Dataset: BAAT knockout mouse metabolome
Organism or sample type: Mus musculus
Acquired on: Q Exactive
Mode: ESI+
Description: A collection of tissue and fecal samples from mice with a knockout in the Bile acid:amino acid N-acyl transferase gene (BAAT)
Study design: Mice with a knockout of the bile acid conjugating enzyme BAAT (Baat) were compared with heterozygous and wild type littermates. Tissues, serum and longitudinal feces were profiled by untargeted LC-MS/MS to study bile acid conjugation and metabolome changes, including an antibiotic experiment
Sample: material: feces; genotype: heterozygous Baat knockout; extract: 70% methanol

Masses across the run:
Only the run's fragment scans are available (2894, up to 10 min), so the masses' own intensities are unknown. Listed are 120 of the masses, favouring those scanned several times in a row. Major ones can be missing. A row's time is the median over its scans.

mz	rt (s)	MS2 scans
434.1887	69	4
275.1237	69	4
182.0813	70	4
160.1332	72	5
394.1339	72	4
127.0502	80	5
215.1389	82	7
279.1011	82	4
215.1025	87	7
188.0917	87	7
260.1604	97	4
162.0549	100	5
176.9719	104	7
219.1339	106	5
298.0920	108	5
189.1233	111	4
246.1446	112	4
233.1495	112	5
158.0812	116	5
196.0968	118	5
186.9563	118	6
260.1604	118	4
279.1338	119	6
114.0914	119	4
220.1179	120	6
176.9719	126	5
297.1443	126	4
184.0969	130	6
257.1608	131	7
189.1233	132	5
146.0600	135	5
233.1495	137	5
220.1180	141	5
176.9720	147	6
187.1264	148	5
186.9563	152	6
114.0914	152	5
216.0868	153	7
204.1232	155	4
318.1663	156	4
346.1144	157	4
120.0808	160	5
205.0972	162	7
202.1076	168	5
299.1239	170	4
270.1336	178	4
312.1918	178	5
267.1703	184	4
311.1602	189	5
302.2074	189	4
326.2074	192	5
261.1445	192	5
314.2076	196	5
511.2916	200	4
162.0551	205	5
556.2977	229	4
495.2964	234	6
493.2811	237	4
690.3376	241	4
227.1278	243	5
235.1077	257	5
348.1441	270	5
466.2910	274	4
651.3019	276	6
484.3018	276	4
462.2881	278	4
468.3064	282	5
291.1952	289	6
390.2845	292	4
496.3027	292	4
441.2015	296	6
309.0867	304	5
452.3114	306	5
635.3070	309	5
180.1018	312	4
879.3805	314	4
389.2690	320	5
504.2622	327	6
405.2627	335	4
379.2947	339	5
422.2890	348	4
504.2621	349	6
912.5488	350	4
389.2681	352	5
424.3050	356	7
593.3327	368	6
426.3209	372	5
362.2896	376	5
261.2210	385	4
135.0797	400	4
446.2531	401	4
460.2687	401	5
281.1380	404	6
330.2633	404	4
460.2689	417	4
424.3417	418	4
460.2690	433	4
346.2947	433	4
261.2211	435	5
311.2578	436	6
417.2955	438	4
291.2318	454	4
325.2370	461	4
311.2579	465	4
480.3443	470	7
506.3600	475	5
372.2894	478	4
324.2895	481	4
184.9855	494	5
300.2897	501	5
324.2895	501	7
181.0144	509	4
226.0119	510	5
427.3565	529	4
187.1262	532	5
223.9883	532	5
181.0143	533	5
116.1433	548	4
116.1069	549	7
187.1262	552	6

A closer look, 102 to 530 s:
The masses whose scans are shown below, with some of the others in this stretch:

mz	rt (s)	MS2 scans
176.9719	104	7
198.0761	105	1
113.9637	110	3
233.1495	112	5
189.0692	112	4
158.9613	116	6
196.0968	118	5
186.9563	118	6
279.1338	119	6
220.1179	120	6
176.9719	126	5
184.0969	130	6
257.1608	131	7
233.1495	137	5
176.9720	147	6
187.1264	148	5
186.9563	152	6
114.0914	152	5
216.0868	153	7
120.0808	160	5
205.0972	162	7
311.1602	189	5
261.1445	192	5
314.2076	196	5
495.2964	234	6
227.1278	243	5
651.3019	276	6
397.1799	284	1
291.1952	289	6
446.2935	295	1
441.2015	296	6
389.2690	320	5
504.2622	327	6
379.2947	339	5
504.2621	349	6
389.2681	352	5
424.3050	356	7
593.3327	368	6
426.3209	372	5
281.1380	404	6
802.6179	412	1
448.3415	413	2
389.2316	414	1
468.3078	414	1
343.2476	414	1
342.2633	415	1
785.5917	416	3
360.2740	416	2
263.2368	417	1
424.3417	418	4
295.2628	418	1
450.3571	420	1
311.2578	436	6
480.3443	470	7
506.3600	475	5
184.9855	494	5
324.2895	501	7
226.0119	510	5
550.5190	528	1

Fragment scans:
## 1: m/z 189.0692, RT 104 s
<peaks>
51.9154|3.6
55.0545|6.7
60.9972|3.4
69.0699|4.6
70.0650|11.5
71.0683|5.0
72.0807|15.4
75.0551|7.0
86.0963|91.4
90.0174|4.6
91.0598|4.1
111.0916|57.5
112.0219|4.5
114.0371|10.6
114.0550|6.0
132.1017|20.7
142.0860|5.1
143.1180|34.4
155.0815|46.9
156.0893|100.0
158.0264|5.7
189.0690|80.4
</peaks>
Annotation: Tentative composition C7H13N2O2S+. This scan alone may not settle the call. (p = 0.74).
Peak assignments: 189.0690: C7H13N2O2S+ (precursor); 158.0264: C6H8NO2S+ (CH5N lost); 155.0815: C7H11N2O2+ (H2S lost); 142.0860: C7H12NO2+ (HNS lost); 114.0550: C5H8NO2+ (C2H5NS lost); 114.0371: C5H8NS+ (C2H5NO2 lost); 112.0219: C5H6NS+ (C2H7NO2 lost); 111.0916: C6H11N2+ (CH2O2S lost); 86.0963: C5H12N+; 75.0551: C2H7N2O+; 72.0807: C4H10N+; 70.0650: C4H8N+; 69.0699: C5H9+; 55.0545: C4H7+

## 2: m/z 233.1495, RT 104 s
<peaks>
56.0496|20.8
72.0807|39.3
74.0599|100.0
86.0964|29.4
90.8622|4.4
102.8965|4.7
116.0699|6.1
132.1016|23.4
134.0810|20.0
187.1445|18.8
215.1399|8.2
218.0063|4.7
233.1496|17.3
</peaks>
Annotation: Likely formula C10H20N2O4 ([M+H]+, ion C10H21N2O4+). (p = 0.95).
Peak assignments: 233.1496: C10H21N2O4+ (precursor); 187.1445: C9H19N2O2+ (CH2O2 lost); 134.0810: C5H12NO3+ (C5H9NO lost); 132.1016: C6H14NO2+; 116.0699: C5H10NO2+; 86.0964: C5H12N+; 74.0599: C3H8NO+; 72.0807: C4H10N+; 56.0496: C3H6N+

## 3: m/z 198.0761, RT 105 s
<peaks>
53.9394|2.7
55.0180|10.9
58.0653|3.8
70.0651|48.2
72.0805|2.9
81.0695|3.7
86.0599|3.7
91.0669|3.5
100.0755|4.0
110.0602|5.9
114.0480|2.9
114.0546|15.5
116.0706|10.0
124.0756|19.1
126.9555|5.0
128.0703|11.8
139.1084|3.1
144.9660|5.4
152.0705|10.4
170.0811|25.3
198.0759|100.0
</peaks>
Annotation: [M+H-H2O]+ of C9H13NO5, probably Succinyl-L-proline, O=C(O)CCC(=O)N1CCCC1C(=O)O. (p = 0.78).
Ranked candidates for C9H13NO5 [M+H-H2O]+: Succinyl-L-proline, O=C(O)CCC(=O)N1CCCC1C(=O)O (0.78); something else (0.22)
Peak assignments: 198.0759: C9H12NO4+ (precursor); 170.0811: C8H12NO3+ (CO lost); 152.0705: C8H10NO2+ (CH2O2 lost); 128.0703: C6H10NO2+ (C3H2O2 lost); 124.0756: C7H10NO+ (C2H2O3 lost); 116.0706: C5H10NO2+ (piece *N1CCCC1C(=O)O); 114.0546: C5H8NO2+ (piece *N1CCCC1C(=O)O); 110.0602: C6H8NO+ (C3H4O3 lost); 100.0755: C5H10NO+ (C4H2O3 lost); 86.0599: C4H8NO+; 81.0695: C6H9+; 70.0651: C4H8N+ pyrrolinium (proline/pyrrolidine immonium); 58.0653: C3H8N+; 55.0180: C3H3O+

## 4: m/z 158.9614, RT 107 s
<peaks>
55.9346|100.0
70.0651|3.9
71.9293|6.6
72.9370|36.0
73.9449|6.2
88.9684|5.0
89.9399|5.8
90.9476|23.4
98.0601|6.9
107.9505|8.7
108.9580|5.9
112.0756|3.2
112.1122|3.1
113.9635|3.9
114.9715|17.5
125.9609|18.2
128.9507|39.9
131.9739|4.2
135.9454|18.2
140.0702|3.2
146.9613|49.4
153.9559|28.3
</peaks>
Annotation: Likely salt cluster ion. (p = 0.80)

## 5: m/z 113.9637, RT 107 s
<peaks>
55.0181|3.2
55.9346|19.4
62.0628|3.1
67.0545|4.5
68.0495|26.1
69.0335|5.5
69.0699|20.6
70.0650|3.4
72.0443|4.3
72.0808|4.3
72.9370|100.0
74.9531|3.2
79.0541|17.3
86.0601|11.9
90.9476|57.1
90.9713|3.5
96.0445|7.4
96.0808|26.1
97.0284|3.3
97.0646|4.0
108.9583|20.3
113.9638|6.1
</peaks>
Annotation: Reads as iron adduct ion (FeC2H4NO+). (p = 0.97)

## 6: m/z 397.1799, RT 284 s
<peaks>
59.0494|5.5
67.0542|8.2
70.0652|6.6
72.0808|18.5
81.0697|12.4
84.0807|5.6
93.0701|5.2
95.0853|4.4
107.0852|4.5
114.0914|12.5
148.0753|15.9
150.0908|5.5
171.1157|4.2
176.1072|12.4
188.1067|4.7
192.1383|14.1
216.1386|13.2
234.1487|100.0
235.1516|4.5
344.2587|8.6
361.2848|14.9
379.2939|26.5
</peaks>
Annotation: Tentative composition C19H29N2O5S+. (p = 0.56).
Peak assignments: 234.1487: C14H20NO2+; 216.1386: C14H18NO+; 192.1383: C12H18NO+; 188.1067: C12H14NO+; 176.1072: C11H14NO+; 150.0908: C9H12NO+; 148.0753: C9H10NO+; 114.0914: C6H12NO+; 107.0852: C8H11+; 95.0853: C7H11+; 93.0701: C7H9+; 84.0807: C5H10N+; 81.0697: C6H9+; 72.0808: C4H10N+; 70.0652: C4H8N+; 67.0542: C5H7+; 59.0494: C3H7O+

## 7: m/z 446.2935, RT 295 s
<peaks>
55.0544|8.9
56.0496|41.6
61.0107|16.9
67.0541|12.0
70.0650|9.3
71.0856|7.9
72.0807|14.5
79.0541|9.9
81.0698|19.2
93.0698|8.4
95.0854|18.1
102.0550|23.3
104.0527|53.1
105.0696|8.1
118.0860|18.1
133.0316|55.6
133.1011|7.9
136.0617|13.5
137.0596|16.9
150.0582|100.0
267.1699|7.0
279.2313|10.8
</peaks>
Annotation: Likely formula C23H43NO5S ([M+H]+, ion C23H44NO5S+). (p = 0.90). Class: Carboxylic acids and derivatives.
Peak assignments: 279.2313: C18H31O2+; 150.0582: C5H12NO2S+; 137.0596: C8H9O2+; 133.1011: C10H13+; 133.0316: C5H9O2S+; 118.0860: C5H12NO2+; 105.0696: C8H9+; 104.0527: C4H10NS+; 102.0550: C4H8NO2+; 95.0854: C7H11+; 93.0698: C7H9+; 81.0698: C6H9+; 79.0541: C6H7+; 72.0807: C4H10N+; 71.0856: C5H11+; 70.0650: C4H8N+; 67.0541: C5H7+; 61.0107: C2H5S+; 56.0496: C3H6N+; 55.0544: C4H7+

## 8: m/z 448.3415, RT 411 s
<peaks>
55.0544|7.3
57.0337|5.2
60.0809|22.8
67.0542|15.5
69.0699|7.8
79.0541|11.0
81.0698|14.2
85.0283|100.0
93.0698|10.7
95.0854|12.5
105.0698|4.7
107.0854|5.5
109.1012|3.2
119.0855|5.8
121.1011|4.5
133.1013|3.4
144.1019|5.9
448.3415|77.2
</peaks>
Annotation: CAR 20:4, C27H45NO4, [M+H]+ (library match).
Peak assignments: 448.3415: C27H46NO4+ (precursor); 144.1019: C7H14NO2+; 133.1013: C10H13+; 121.1011: C9H13+; 119.0855: C9H11+; 109.1012: C8H13+; 107.0854: C8H11+; 105.0698: C8H9+; 95.0854: C7H11+; 93.0698: C7H9+; 85.0283: C4H5O2+; 81.0698: C6H9+; 79.0541: C6H7+; 69.0699: C5H9+; 67.0542: C5H7+; 60.0809: C3H10N+; 57.0337: C3H5O+; 55.0544: C4H7+

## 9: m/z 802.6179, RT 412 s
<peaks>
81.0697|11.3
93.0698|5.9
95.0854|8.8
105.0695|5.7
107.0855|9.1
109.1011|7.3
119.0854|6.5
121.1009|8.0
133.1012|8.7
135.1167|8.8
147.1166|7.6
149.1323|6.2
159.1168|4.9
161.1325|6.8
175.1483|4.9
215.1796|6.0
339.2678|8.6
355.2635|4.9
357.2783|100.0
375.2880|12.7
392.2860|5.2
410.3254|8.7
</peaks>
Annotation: Composition C48H84NO8+; not identified further. This ion alone may not settle the call. (p = 0.98).
Peak assignments: 410.3254: C24H44NO4+; 375.2880: C24H39O3+; 357.2783: C24H37O2+; 355.2635: C24H35O2+; 339.2678: C24H35O+; 215.1796: C16H23+; 175.1483: C13H19+; 161.1325: C12H17+; 159.1168: C12H15+; 149.1323: C11H17+; 147.1166: C11H15+; 135.1167: C10H15+; 133.1012: C10H13+; 121.1009: C9H13+; 119.0854: C9H11+; 109.1011: C8H13+; 107.0855: C8H11+; 105.0695: C8H9+; 95.0854: C7H11+; 93.0698: C7H9+; 81.0697: C6H9+

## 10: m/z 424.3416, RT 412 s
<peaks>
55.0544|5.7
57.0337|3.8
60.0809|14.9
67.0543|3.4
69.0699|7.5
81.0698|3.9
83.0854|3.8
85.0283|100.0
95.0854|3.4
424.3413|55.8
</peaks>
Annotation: Composition C25H46NO4+; not identified further. (p = 1.00).
Peak assignments: 424.3413: C25H46NO4+ (precursor); 85.0283: C4H5O2+; 69.0699: C5H9+; 60.0809: C3H10N+; 55.0544: C4H7+

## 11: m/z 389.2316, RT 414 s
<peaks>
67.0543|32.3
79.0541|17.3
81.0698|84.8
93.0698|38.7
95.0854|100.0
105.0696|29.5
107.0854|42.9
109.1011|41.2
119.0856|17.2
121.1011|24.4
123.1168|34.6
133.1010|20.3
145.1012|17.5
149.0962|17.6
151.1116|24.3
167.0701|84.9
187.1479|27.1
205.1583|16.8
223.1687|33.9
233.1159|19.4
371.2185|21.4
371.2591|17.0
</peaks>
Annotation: Composition C23H33O5+; not identified further. (p = 0.91).
Peak assignments: 223.1687: C14H23O2+; 205.1583: C14H21O+; 187.1479: C14H19+; 167.0701: C9H11O3+; 151.1116: C10H15O+; 149.0962: C10H13O+; 145.1012: C11H13+; 133.1010: C10H13+; 123.1168: C9H15+; 121.1011: C9H13+; 119.0856: C9H11+; 109.1011: C8H13+; 107.0854: C8H11+; 105.0696: C8H9+; 95.0854: C7H11+; 93.0698: C7H9+; 81.0698: C6H9+; 79.0541: C6H7+; 67.0543: C5H7+

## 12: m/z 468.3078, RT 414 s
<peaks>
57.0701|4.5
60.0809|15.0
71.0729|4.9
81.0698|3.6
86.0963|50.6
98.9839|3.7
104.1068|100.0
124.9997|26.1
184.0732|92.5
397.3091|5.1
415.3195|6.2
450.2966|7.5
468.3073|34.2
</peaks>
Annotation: Level 3: LPC 14:0 | C22H46NO7P | [M+H]+.
Peak assignments: 468.3073: C22H47NO7P+ (precursor); 450.2966: C22H45NO6P+ (H2O lost); 397.3091: C20H46O5P+ (C2HNO2 lost); 184.0732: C5H15NO4P+; 124.9997: C2H6O4P+; 104.1068: C5H14NO+; 86.0963: C5H12N+; 60.0809: C3H10N+; 57.0701: C4H9+

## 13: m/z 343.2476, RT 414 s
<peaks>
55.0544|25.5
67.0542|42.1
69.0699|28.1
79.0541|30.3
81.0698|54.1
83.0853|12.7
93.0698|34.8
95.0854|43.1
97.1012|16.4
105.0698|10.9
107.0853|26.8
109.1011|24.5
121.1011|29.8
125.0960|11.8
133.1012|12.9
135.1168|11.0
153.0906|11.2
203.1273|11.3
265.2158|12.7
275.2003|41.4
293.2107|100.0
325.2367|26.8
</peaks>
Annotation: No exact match. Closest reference: methyl (2E,6E,10R)-10,11-dihydroxy-3,7,11-trimethyldodeca-2,6-dienoate, COC(=O)C=C(C)CCC=C(C)CCC(O)C(C)(C)O ([M+H]+ 285.2060), shifted by +58.0419 (+C3H6O). That gives C19H34O5 ([M+H]+). The formula is firmer than the structure.
Peak assignments: 325.2367: C19H33O4+ (H2O lost); 293.2107: C18H29O3+; 275.2003: C18H27O2+; 265.2158: C17H29O2+ (C2H6O3 lost); 153.0906: C9H13O2+; 135.1168: C10H15+; 133.1012: C10H13+; 125.0960: C8H13O+; 121.1011: C9H13+; 109.1011: C8H13+; 107.0853: C8H11+; 105.0698: C8H9+; 95.0854: C7H11+; 93.0698: C7H9+; 83.0853: C6H11+; 81.0698: C6H9+; 79.0541: C6H7+; 69.0699: C5H9+; 67.0542: C5H7+; 55.0544: C4H7+

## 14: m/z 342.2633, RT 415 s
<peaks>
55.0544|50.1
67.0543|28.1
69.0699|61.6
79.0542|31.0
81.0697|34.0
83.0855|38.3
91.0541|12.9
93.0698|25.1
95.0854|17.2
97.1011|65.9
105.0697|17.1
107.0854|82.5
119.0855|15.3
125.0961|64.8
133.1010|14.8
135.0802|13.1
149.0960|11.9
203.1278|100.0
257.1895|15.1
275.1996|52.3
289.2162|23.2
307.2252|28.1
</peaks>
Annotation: Composition C19H36NO4+; not identified further. (p = 0.98).
Peak assignments: 307.2252: C19H31O3+ (H2O + NH3 lost); 289.2162: C19H29O2+ (2 H2O + NH3 lost); 275.1996: C18H27O2+; 257.1895: C18H25O+; 203.1278: C10H19O4+; 149.0960: C10H13O+; 135.0802: C9H11O+; 133.1010: C10H13+; 125.0961: C8H13O+; 119.0855: C9H11+; 107.0854: C8H11+; 105.0697: C8H9+; 97.1011: C7H13+; 95.0854: C7H11+; 93.0698: C7H9+; 91.0541: C7H7+; 83.0855: C6H11+; 81.0697: C6H9+; 79.0542: C6H7+; 69.0699: C5H9+; 67.0543: C5H7+; 55.0544: C4H7+

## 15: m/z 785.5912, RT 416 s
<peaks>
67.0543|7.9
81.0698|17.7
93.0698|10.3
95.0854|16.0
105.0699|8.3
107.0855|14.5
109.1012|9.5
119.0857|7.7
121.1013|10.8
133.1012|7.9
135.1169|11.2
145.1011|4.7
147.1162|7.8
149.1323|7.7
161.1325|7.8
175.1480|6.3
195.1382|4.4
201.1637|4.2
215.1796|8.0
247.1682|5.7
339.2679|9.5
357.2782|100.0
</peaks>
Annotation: Composition C48H81O8+; not identified further. (p = 1.00). Class: Steroids and steroid derivatives.
Peak assignments: 357.2782: C24H37O2+; 339.2679: C24H35O+; 247.1682: C16H23O2+; 215.1796: C16H23+; 201.1637: C15H21+; 195.1382: C12H19O2+; 175.1480: C13H19+; 161.1325: C12H17+; 149.1323: C11H17+; 147.1162: C11H15+; 145.1011: C11H13+; 135.1169: C10H15+; 133.1012: C10H13+; 121.1013: C9H13+; 119.0857: C9H11+; 109.1012: C8H13+; 107.0855: C8H11+; 105.0699: C8H9+; 95.0854: C7H11+; 93.0698: C7H9+; 81.0698: C6H9+; 67.0543: C5H7+

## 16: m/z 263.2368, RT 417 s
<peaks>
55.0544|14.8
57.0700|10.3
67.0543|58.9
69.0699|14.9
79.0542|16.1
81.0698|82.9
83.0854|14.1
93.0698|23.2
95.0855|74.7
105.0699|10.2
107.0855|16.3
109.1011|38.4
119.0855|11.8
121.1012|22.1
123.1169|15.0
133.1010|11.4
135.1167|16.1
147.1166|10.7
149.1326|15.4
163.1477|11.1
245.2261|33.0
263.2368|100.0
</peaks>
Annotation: Composition C18H31O+; not identified further. (p = 1.00).
Peak assignments: 263.2368: C18H31O+ (precursor); 245.2261: C18H29+ (H2O lost); 163.1477: C12H19+; 149.1326: C11H17+; 147.1166: C11H15+; 135.1167: C10H15+; 133.1010: C10H13+; 123.1169: C9H15+; 121.1012: C9H13+; 119.0855: C9H11+; 109.1011: C8H13+; 107.0855: C8H11+; 105.0699: C8H9+; 95.0855: C7H11+; 93.0698: C7H9+; 83.0854: C6H11+; 81.0698: C6H9+; 79.0542: C6H7+; 69.0699: C5H9+; 67.0543: C5H7+; 57.0700: C4H9+; 55.0544: C4H7+

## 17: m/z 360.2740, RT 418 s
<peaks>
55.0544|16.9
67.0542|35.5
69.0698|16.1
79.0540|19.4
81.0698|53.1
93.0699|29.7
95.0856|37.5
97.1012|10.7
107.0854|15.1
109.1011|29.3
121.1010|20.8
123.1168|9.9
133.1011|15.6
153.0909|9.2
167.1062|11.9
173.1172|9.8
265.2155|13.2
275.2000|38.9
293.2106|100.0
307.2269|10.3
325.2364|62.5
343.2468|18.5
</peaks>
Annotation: Appears at about the same time as scan 13, and together they fit one molecule, C19H34O5, as [M+H]+ there and [M+NH4]+ here. So this ion is probably C19H38NO5+.
Peak assignments: 343.2468: C19H35O5+ (NH3 lost); 325.2364: C19H33O4+ (H2O + NH3 lost); 307.2269: C19H31O3+ (2 H2O + NH3 lost); 293.2106: C18H29O3+; 275.2000: C18H27O2+; 265.2155: C17H29O2+; 173.1172: C9H17O3+; 167.1062: C10H15O2+; 153.0909: C9H13O2+; 133.1011: C10H13+; 123.1168: C9H15+; 121.1010: C9H13+; 109.1011: C8H13+; 107.0854: C8H11+; 97.1012: C7H13+; 95.0856: C7H11+; 93.0699: C7H9+; 81.0698: C6H9+; 79.0540: C6H7+; 69.0698: C5H9+; 67.0542: C5H7+; 55.0544: C4H7+

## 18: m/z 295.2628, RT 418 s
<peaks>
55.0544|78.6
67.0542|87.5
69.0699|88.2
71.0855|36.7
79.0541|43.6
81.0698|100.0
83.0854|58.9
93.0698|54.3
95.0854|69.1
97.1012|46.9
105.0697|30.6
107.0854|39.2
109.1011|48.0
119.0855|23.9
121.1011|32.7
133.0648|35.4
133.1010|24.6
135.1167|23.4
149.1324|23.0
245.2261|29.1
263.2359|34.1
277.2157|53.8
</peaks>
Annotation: Composition C19H35O2+; not identified further. (p = 1.00).
Peak assignments: 263.2359: C18H31O+ (CH4O lost); 245.2261: C18H29+; 149.1324: C11H17+; 135.1167: C10H15+; 133.1010: C10H13+; 121.1011: C9H13+; 119.0855: C9H11+; 109.1011: C8H13+; 107.0854: C8H11+; 105.0697: C8H9+; 97.1012: C7H13+; 95.0854: C7H11+; 93.0698: C7H9+; 83.0854: C6H11+; 81.0698: C6H9+; 79.0541: C6H7+; 71.0855: C5H11+; 69.0699: C5H9+; 67.0542: C5H7+; 55.0544: C4H7+

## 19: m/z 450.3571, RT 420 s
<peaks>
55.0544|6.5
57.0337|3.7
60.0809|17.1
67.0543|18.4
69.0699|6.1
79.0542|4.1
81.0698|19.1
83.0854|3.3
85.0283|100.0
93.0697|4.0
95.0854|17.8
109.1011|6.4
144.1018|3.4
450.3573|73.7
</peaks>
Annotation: [M+H]+ of CAR 20:3, C27H47NO4 (rule-based lipid annotation).
Peak assignments: 450.3573: C27H48NO4+ (precursor); 109.1011: C8H13+; 95.0854: C7H11+; 93.0697: C7H9+; 85.0283: C4H5O2+; 81.0698: C6H9+; 79.0542: C6H7+; 69.0699: C5H9+; 67.0543: C5H7+; 60.0809: C3H10N+; 55.0544: C4H7+

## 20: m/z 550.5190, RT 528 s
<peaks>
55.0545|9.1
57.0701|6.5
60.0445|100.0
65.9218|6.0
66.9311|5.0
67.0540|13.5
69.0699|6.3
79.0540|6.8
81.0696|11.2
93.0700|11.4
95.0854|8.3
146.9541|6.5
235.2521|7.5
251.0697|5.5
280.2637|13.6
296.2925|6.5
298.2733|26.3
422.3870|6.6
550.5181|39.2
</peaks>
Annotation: Tentative composition C35H68NO3+. (p = 0.65).
Peak assignments: 550.5181: C35H68NO3+ (precursor); 298.2733: C18H36NO2+; 280.2637: C18H34NO+; 95.0854: C7H11+; 93.0700: C7H9+; 81.0696: C6H9+; 79.0540: C6H7+; 69.0699: C5H9+; 67.0540: C5H7+; 60.0445: C2H6NO+; 57.0701: C4H9+; 55.0545: C4H7+

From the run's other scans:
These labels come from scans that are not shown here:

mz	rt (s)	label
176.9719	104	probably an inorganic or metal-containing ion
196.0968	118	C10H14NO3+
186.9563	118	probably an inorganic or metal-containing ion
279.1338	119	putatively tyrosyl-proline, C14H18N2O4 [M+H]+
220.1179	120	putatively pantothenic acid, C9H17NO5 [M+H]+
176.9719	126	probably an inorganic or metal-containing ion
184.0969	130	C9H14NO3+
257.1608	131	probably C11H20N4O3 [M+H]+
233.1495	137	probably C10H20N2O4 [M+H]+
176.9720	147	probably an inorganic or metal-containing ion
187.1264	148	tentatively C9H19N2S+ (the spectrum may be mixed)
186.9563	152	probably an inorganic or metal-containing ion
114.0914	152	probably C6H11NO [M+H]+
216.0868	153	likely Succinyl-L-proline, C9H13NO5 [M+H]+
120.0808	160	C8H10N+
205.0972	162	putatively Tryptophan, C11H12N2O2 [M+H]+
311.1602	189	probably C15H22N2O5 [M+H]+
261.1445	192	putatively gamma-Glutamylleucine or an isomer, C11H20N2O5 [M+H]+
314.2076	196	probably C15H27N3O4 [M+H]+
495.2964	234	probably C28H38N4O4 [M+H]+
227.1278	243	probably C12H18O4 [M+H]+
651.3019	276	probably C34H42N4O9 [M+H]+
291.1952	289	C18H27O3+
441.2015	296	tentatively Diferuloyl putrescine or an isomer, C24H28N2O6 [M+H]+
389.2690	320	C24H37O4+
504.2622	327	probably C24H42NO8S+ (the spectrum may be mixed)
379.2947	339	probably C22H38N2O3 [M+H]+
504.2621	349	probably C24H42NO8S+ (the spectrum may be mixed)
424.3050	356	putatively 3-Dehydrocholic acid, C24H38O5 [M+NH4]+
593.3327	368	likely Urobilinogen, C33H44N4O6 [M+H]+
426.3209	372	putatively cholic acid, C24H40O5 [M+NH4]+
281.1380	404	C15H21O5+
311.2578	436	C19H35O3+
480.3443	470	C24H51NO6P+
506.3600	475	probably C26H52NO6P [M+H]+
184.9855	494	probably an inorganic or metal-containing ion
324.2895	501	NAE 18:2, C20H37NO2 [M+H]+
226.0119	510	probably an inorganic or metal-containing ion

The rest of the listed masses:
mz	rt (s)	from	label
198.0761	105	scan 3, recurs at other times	likely Succinyl-L-proline, C9H13NO5 [M+H-H2O]+ (perhaps background, or a peak's tail)
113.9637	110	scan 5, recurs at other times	probably an iron adduct ion (perhaps background, or a peak's tail)
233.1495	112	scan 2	probably C10H20N2O4 [M+H]+
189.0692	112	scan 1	tentatively C7H13N2O2S+
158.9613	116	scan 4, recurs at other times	probably a salt cluster ion (perhaps background, or a peak's tail)
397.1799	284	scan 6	tentatively C19H29N2O5S+
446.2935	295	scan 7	probably C23H43NO5S [M+H]+
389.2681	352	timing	probably [M+H-H2O]+ of the molecule that gives 424.3050 (putatively 3-Dehydrocholic acid)
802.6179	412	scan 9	probably C48H84NO8+
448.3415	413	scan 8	putatively CAR 20:4, C27H45NO4 [M+H]+
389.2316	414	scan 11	C23H33O5+
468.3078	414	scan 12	LPC 14:0, C22H46NO7P [M+H]+
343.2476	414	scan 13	probably C19H34O5 [M+H]+
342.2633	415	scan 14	C19H36NO4+
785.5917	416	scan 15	C48H81O8+
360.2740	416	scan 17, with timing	probably [M+NH4]+ of the molecule that gives 343.2476 (C19H34O5)
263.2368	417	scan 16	C18H31O+
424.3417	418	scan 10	C25H46NO4+
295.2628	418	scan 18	C19H35O2+
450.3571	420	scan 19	CAR 20:3, C27H47NO4 [M+H]+
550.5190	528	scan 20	tentatively C35H68NO3+

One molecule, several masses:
- At 356 s, 2 masses probably come from one molecule, putatively 3-Dehydrocholic acid (C24H38O5): 424.3050 [M+NH4]+ and 389.2681 [M+H-H2O]+.
- At 414 s, 2 masses probably come from one molecule, C19H34O5: 343.2476 [M+H]+ and 360.2740 [M+NH4]+.